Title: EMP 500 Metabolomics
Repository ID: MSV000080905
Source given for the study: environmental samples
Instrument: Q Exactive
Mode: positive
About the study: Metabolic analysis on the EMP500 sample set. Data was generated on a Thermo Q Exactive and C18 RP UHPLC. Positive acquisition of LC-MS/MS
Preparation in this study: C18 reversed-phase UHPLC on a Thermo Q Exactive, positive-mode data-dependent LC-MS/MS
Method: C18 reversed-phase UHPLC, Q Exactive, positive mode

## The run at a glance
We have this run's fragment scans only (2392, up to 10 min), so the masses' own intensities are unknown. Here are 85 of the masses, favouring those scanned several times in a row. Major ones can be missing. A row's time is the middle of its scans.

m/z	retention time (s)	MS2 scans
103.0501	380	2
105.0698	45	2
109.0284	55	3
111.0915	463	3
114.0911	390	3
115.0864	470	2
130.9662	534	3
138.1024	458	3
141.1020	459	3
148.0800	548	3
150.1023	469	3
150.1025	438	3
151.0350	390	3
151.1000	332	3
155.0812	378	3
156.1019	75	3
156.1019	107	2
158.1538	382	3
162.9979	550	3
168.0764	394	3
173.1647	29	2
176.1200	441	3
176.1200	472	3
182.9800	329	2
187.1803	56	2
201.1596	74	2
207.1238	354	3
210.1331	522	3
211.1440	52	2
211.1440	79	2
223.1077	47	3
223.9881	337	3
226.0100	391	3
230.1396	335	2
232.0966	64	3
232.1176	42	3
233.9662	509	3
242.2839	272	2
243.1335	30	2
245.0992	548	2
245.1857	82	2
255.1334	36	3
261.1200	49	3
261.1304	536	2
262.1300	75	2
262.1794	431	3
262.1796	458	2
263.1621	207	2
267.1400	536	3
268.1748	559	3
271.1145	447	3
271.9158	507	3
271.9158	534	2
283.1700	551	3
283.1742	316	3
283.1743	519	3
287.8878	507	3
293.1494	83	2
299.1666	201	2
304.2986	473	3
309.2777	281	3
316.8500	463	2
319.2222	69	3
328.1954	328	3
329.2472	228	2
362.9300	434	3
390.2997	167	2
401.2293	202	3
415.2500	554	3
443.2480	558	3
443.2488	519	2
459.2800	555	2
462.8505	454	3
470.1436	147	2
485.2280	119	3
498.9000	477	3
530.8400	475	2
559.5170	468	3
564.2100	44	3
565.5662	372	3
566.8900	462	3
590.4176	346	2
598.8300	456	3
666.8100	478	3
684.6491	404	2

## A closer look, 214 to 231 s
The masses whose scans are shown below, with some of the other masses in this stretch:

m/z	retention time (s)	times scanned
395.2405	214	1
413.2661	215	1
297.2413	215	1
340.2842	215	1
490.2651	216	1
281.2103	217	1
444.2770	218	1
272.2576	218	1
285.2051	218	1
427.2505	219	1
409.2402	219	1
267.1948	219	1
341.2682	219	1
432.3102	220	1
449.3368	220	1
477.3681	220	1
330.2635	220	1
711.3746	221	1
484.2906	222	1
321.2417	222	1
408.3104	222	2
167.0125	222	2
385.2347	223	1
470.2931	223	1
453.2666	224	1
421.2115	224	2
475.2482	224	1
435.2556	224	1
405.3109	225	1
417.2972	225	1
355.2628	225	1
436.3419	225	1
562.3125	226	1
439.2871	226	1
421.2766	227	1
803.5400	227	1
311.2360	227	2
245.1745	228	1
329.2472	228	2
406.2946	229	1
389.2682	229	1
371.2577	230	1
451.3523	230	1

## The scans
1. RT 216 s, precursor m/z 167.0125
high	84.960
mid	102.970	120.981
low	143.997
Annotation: Reads as calcium adduct ion (CaC5H7N2O2+).

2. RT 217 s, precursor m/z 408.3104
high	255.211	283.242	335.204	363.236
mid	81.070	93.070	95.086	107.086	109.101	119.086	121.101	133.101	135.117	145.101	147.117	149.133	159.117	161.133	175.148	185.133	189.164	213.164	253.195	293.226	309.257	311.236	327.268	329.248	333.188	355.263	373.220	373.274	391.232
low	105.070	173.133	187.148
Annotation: Ion formula C24H42NO4+; adduct and structure open.
Structure candidates for C24H38O4 [M+NH4]+, most likely first: Apocholic acid, CC(CCC(=O)O)C1CCC2=C3CCC4CC(O)CCC4(C)C3CC(O)C21C (0.10); CC(CCC(=O)O)C1CCC2C3CC(=O)C4CC(O)CCC4(C)C3CCC12C (0.04); not listed (0.86)
Assigned peaks: 81.070: C6H9+; 93.070: C7H9+; 95.086: C7H11+; 105.070: C8H9+; 107.086: C8H11+; 109.101: C8H13+; 119.086: C9H11+; 121.101: C9H13+; 133.101: C10H13+; 135.117: C10H15+; 145.101: C11H13+; 147.117: C11H15+; 149.133: C11H17+; 159.117: C12H15+; 161.133: C12H17+; 173.133: C13H17+; 175.148: C13H19+; 185.133: C14H17+; 187.148: C14H19+; 189.164: C14H21+; 213.164: C16H21+; 283.242: C21H31+; 293.226: C22H29+; 309.257: C23H33+; 311.236: C22H31O+; 327.268: C23H35O+; 329.248: C22H33O2+; 355.263: C24H35O2+ (2 H2O + NH3 lost); 373.274: C24H37O3+ (H2O + NH3 lost)

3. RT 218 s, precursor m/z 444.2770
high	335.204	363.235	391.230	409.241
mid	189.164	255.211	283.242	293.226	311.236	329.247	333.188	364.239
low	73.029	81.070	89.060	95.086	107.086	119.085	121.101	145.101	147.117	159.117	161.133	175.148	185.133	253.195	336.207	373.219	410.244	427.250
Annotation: Ion C23H42NO5S+, likely [M+NH4]+ of C23H38O5S; structure open.
Assigned peaks: 73.029: C3H5O2+; 81.070: C6H9+; 95.086: C7H11+; 107.086: C8H11+; 119.085: C9H11+; 121.101: C9H13+; 145.101: C11H13+; 147.117: C11H15+; 159.117: C12H15+; 161.133: C12H17+; 175.148: C13H19+; 185.133: C14H17+; 189.164: C14H21+; 283.242: C21H31+; 293.226: C22H29+; 311.236: C22H31O+; 329.247: C22H33O2+; 333.188: C20H29O2S+; 335.204: C20H31O2S+; 363.235: C22H35O2S+; 373.219: C23H33O2S+; 391.230: C23H35O3S+ (2 H2O + NH3 lost); 409.241: C23H37O4S+ (H2O + NH3 lost); 427.250: C23H39O5S+ (NH3 lost)

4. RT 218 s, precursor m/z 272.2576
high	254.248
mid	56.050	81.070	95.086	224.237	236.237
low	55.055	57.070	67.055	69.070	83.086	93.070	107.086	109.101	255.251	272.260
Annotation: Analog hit: SPB 17:1;O2 | [M+H]+ | delta -14.0157 | -CH2. That gives C16H33NO2 ([M+H]+). Suggests one CH2 fewer (demethylated form or lower homolog). Treat the relationship as a lead only.
Assigned peaks: 55.055: C4H7+; 56.050: C3H6N+; 57.070: C4H9+; 67.055: C5H7+; 69.070: C5H9+; 81.070: C6H9+; 83.086: C6H11+; 93.070: C7H9+; 95.086: C7H11+; 107.086: C8H11+; 109.101: C8H13+; 224.237: C15H30N+ (CH4O2 lost); 236.237: C16H30N+ (2 H2O lost); 254.248: C16H32NO+ (H2O lost); 272.260: precursor

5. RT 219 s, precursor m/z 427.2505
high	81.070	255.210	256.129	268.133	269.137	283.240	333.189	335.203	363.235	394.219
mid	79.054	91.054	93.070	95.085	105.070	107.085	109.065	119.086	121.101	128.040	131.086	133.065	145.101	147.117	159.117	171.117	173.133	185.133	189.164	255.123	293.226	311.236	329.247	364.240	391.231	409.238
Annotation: Appears at about the same time as scan 3, and together they fit one molecule, C23H38O5S, as [M+NH4]+ there and [M+H]+ here. So this ion is probably C23H39O5S+.
Assigned peaks: 79.054: C6H7+; 81.070: C6H9+; 91.054: C7H7+; 93.070: C7H9+; 95.085: C7H11+; 105.070: C8H9+; 107.085: C8H11+; 109.065: C7H9O+; 119.086: C9H11+; 121.101: C9H13+; 131.086: C10H11+; 133.065: C9H9O+; 145.101: C11H13+; 147.117: C11H15+; 159.117: C12H15+; 171.117: C13H15+; 173.133: C13H17+; 185.133: C14H17+; 189.164: C14H21+; 255.123: C13H19O5+; 255.210: C19H27+; 269.137: C14H21O5+; 293.226: C22H29+; 311.236: C22H31O+; 329.247: C22H33O2+; 333.189: C20H29O2S+; 335.203: C20H31O2S+ (C3H8O3 lost); 363.235: C22H35O2S+ (CH2O2 + H2O lost); 391.231: C23H35O3S+ (2 H2O lost)

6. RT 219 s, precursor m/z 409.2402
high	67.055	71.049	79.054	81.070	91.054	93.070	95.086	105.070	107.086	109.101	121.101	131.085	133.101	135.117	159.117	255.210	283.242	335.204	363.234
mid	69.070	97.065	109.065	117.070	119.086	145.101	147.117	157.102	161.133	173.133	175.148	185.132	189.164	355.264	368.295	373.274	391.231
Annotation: Elutes with scan 3, and together they fit one molecule, C23H38O5S, as [M+NH4]+ there and [M+H-H2O]+ here. That would make the ion C23H37O4S+.
Assigned peaks: 67.055: C5H7+; 69.070: C5H9+; 71.049: C4H7O+; 79.054: C6H7+; 81.070: C6H9+; 91.054: C7H7+; 93.070: C7H9+; 95.086: C7H11+; 97.065: C6H9O+; 105.070: C8H9+; 107.086: C8H11+; 109.065: C7H9O+; 109.101: C8H13+; 117.070: C9H9+; 119.086: C9H11+; 121.101: C9H13+; 131.085: C10H11+; 133.101: C10H13+; 135.117: C10H15+; 145.101: C11H13+; 147.117: C11H15+; 157.102: C12H13+; 159.117: C12H15+; 161.133: C12H17+; 173.133: C13H17+; 175.148: C13H19+; 185.132: C14H17+; 189.164: C14H21+; 255.210: C19H27+; 283.242: C21H31+; 335.204: C20H31O2S+ (C3H6O2 lost); 363.234: C22H35O2S+ (CH2O2 lost); 391.231: C23H35O3S+ (H2O lost)

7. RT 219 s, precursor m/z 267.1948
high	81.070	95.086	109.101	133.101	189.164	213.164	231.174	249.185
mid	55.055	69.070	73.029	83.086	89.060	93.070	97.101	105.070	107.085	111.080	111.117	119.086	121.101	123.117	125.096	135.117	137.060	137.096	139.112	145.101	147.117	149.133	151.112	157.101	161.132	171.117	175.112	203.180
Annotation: Level 3: related to the [M+H]+ ion of 1-methyl-4-(6-methylhept-5-en-2-yl)-2,3-dioxabicyclo[2.2.2]oct-5-ene, CC(C)=CCCC(C)C12C=CC(C)(CC1)OO2, with +CH2O (+30.0106 Da). Formula C16H26O3, [M+H]+. The scaffold is a hypothesis.
Assigned peaks: 55.055: C4H7+; 69.070: C5H9+; 81.070: C6H9+; 83.086: C6H11+; 93.070: C7H9+; 95.086: C7H11+; 97.101: C7H13+; 105.070: C8H9+; 107.085: C8H11+; 109.101: C8H13+; 111.080: C7H11O+; 119.086: C9H11+; 121.101: C9H13+; 123.117: C9H15+; 125.096: C8H13O+; 133.101: C10H13+; 135.117: C10H15+; 137.096: C9H13O+; 139.112: C9H15O+; 145.101: C11H13+; 147.117: C11H15+; 149.133: C11H17+; 151.112: C10H15O+; 161.132: C12H17+; 203.180: C15H23+ (CH2O2 + H2O lost); 231.174: C16H23O+ (2 H2O lost); 249.185: C16H25O2+ (H2O lost)

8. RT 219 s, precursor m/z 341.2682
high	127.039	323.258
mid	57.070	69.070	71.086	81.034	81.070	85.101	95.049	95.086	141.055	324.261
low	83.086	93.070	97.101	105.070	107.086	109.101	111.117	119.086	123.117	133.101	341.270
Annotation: Ion C20H37O4+, likely [M+H]+ of C20H36O4; structure open.
Assigned peaks: 57.070: C4H9+; 69.070: C5H9+; 71.086: C5H11+; 81.034: C5H5O+; 81.070: C6H9+; 83.086: C6H11+; 85.101: C6H13+; 93.070: C7H9+; 95.049: C6H7O+; 95.086: C7H11+; 97.101: C7H13+; 105.070: C8H9+; 107.086: C8H11+; 109.101: C8H13+; 111.117: C8H15+; 119.086: C9H11+; 123.117: C9H15+; 127.039: C6H7O3+; 133.101: C10H13+; 141.055: C7H9O3+; 323.258: C20H35O3+ (H2O lost); 341.270: precursor

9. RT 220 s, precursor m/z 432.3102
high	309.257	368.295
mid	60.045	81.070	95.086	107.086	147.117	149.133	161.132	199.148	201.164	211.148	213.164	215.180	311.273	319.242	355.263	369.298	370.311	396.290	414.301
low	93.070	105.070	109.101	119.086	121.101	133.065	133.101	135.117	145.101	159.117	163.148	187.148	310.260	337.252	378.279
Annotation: Ion formula C26H42NO4+; adduct and structure open.
Assigned peaks: 60.045: C2H6NO+; 81.070: C6H9+; 93.070: C7H9+; 95.086: C7H11+; 105.070: C8H9+; 107.086: C8H11+; 109.101: C8H13+; 119.086: C9H11+; 121.101: C9H13+; 133.065: C9H9O+; 133.101: C10H13+; 135.117: C10H15+; 145.101: C11H13+; 147.117: C11H15+; 149.133: C11H17+; 159.117: C12H15+; 161.132: C12H17+; 163.148: C12H19+; 187.148: C14H19+; 199.148: C15H19+; 201.164: C15H21+; 211.148: C16H19+; 213.164: C16H21+; 215.180: C16H23+; 309.257: C23H33+; 311.273: C23H35+; 319.242: C24H31+; 337.252: C24H33O+; 355.263: C24H35O2+ (C2H7NO2 lost); 368.295: C25H38NO+ (CH2O2 + H2O lost); 370.311: C25H40NO+ (CH2O3 lost); 378.279: C26H36NO+ (3 H2O lost); 396.290: C26H38NO2+ (2 H2O lost); 414.301: C26H40NO3+ (H2O lost)

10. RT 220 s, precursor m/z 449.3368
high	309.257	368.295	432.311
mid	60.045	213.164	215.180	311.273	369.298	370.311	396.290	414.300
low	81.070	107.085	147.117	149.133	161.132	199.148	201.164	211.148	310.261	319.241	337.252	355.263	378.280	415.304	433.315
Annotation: Ion formula C26H45N2O4+; adduct and structure open.
Assigned peaks: 60.045: C2H6NO+; 81.070: C6H9+; 107.085: C8H11+; 147.117: C11H15+; 149.133: C11H17+; 161.132: C12H17+; 199.148: C15H19+; 201.164: C15H21+; 211.148: C16H19+; 213.164: C16H21+; 215.180: C16H23+; 309.257: C23H33+; 311.273: C23H35+; 319.241: C24H31+; 337.252: C24H33O+; 355.263: C24H35O2+; 368.295: C25H38NO+; 370.311: C25H40NO+ (CH5NO3 lost); 378.280: C26H36NO+; 396.290: C26H38NO2+ (2 H2O + NH3 lost); 414.300: C26H40NO3+ (H2O + NH3 lost); 432.311: C26H42NO4+ (NH3 lost)

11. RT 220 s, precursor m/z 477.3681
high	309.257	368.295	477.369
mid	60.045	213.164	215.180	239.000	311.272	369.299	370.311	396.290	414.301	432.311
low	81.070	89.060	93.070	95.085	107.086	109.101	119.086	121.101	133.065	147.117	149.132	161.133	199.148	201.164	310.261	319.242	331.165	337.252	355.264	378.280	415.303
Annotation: Losses from the precursor: C2H7N to 432.311. Candidate ion formulas, none certain: C28H49N2O4+, score 0.57. The first would be C28H48N2O4 as [M+H]+. Under C28H49N2O4+: assigned ions: 432.311 C26H42NO4+, 414.301 C26H40NO3+, 396.290 C26H38NO2+, 378.280 C26H36NO+, 370.311 C25H40NO+, 368.295 C25H38NO+, 311.272 C23H35+, 215.180 C16H23+, 213.164 C16H21+, 201.164 C15H21+, 199.148 C15H19+, 161.133 C12H17+, 149.132 C11H17+, 147.117 C11H15+, 133.065 C9H9O+, 121.101 C9H13+, 119.086 C9H11+, 109.101 C8H13+, 107.086 C8H11+, 95.085 C7H11+, 93.070 C7H9+, 81.070 C6H9+, 60.045 C2H6NO+. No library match.

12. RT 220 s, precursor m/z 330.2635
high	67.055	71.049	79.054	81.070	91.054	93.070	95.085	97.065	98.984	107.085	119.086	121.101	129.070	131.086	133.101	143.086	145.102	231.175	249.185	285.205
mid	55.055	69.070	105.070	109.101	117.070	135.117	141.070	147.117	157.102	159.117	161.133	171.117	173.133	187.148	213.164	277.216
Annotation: Best ion formula, uncertain: C18H36NO4+.
Assigned peaks: 55.055: C4H7+; 67.055: C5H7+; 69.070: C5H9+; 71.049: C4H7O+; 79.054: C6H7+; 81.070: C6H9+; 91.054: C7H7+; 93.070: C7H9+; 95.085: C7H11+; 97.065: C6H9O+; 105.070: C8H9+; 107.085: C8H11+; 109.101: C8H13+; 117.070: C9H9+; 119.086: C9H11+; 121.101: C9H13+; 129.070: C10H9+; 131.086: C10H11+; 133.101: C10H13+; 135.117: C10H15+; 141.070: C11H9+; 143.086: C11H11+; 145.102: C11H13+; 147.117: C11H15+; 157.102: C12H13+; 159.117: C12H15+; 161.133: C12H17+; 171.117: C13H15+; 173.133: C13H17+; 213.164: C16H21+; 231.175: C16H23O+; 249.185: C16H25O2+; 277.216: C18H29O2+ (2 H2O + NH3 lost); 285.205: C16H29O4+ (C2H7N lost)

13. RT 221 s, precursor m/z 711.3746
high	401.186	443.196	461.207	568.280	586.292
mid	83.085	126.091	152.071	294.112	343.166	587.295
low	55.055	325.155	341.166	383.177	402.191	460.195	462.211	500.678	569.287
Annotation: By mass alone: 152.071 C8H10NO2+, 126.091 C7H12NO+, 83.085 C6H11+, 55.055 C4H7+. Formula: undetermined. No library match.

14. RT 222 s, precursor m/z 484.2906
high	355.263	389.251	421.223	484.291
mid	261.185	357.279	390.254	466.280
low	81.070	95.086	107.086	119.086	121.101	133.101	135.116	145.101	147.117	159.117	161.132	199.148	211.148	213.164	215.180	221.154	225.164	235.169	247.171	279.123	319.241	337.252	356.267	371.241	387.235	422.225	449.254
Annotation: Losses from the precursor: H2O to 466.280. By mass alone: 161.132 C12H17+, 147.117 C11H15+, 133.101 C10H13+, 121.101 C9H13+, 119.086 C9H11+, 107.086 C8H11+, 95.086 C7H11+, 81.070 C6H9+. Formula: undetermined. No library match.

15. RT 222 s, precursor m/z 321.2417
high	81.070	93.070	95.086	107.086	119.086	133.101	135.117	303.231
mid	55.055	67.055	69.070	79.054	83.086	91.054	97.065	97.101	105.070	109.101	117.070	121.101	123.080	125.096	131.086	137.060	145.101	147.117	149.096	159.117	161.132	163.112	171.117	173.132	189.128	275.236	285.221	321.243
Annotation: Ion C20H33O3+, likely [M+H]+ of C20H32O3; structure open.
Assigned peaks: 55.055: C4H7+; 67.055: C5H7+; 69.070: C5H9+; 79.054: C6H7+; 81.070: C6H9+; 83.086: C6H11+; 91.054: C7H7+; 93.070: C7H9+; 95.086: C7H11+; 97.065: C6H9O+; 97.101: C7H13+; 105.070: C8H9+; 107.086: C8H11+; 109.101: C8H13+; 117.070: C9H9+; 119.086: C9H11+; 121.101: C9H13+; 123.080: C8H11O+; 125.096: C8H13O+; 131.086: C10H11+; 133.101: C10H13+; 135.117: C10H15+; 137.060: C8H9O2+; 145.101: C11H13+; 147.117: C11H15+; 149.096: C10H13O+; 159.117: C12H15+; 161.132: C12H17+; 163.112: C11H15O+; 171.117: C13H15+; 173.132: C13H17+; 189.128: C13H17O+; 275.236: C19H31O+ (CH2O2 lost); 285.221: C20H29O+ (2 H2O lost); 303.231: C20H31O2+ (H2O lost); 321.243: precursor

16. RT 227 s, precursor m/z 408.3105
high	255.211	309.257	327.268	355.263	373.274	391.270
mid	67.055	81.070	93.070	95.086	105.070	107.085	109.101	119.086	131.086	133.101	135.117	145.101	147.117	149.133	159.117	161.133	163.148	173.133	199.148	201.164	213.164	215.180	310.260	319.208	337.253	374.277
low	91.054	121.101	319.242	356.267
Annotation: Ion formula C24H42NO4+; adduct and structure open.
Assigned peaks: 67.055: C5H7+; 81.070: C6H9+; 91.054: C7H7+; 93.070: C7H9+; 95.086: C7H11+; 105.070: C8H9+; 107.085: C8H11+; 109.101: C8H13+; 119.086: C9H11+; 121.101: C9H13+; 131.086: C10H11+; 133.101: C10H13+; 135.117: C10H15+; 145.101: C11H13+; 147.117: C11H15+; 149.133: C11H17+; 159.117: C12H15+; 161.133: C12H17+; 163.148: C12H19+; 173.133: C13H17+; 199.148: C15H19+; 201.164: C15H21+; 213.164: C16H21+; 215.180: C16H23+; 309.257: C23H33+; 319.242: C24H31+; 327.268: C23H35O+; 337.253: C24H33O+; 355.263: C24H35O2+ (2 H2O + NH3 lost); 373.274: C24H37O3+ (H2O + NH3 lost)

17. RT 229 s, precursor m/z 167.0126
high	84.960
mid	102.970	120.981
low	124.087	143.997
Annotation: Reads as inorganic or metal-containing ion.

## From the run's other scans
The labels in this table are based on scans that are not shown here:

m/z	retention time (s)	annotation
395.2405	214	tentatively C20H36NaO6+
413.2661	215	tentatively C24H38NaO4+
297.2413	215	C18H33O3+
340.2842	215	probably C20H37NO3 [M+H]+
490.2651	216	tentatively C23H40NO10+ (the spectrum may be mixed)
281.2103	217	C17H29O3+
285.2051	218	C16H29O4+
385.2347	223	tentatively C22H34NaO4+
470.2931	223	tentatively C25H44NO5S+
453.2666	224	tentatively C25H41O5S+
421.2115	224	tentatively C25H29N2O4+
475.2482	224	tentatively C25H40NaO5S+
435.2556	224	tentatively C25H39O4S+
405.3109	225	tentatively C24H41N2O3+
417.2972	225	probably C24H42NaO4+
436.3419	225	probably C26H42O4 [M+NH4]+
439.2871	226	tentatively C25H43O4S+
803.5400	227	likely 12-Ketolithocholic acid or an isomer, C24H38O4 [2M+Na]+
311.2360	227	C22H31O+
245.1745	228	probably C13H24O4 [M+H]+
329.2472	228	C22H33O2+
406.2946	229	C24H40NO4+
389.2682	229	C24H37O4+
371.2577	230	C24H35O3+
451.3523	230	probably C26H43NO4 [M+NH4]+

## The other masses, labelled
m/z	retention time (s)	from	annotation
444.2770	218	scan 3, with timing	probably [M+NH4]+ of the molecule that gives 427.2505 (C23H38O5S)
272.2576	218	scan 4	probably C16H33NO2 [M+H]+
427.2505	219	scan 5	probably C23H38O5S [M+H]+
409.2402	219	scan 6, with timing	probably [M+H-H2O]+ of the molecule that gives 427.2505 (C23H38O5S)
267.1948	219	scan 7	probably C16H26O3 [M+H]+
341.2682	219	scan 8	probably C20H36O4 [M+H]+
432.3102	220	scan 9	C26H42NO4+
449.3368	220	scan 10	C26H45N2O4+
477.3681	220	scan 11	unassigned
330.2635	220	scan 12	tentatively C18H36NO4+
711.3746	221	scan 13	unassigned
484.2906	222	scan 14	unassigned
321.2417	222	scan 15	probably C20H32O3 [M+H]+
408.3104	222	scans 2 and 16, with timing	probably [M+NH4]+ of the molecule that gives 803.5400 (likely 12-Ketolithocholic acid or an isomer)
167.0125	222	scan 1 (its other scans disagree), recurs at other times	probably a calcium adduct ion (perhaps background, or a peak's tail)
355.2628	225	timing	probably [M+H-2H2O]+ of the molecule that gives 803.5400 (likely 12-Ketolithocholic acid or an isomer)
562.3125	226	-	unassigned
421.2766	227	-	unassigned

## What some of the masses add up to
- At 219 s, 3 masses probably come from one molecule, C23H38O5S: 427.2505 [M+H]+, 444.2770 [M+NH4]+ and 409.2402 [M+H-H2O]+.
- At 227 s, 3 masses probably come from one molecule, likely 12-Ketolithocholic acid or an isomer (C24H38O4): 803.5400 [2M+Na]+, 408.3104 [M+NH4]+ and 355.2628 [M+H-2H2O]+.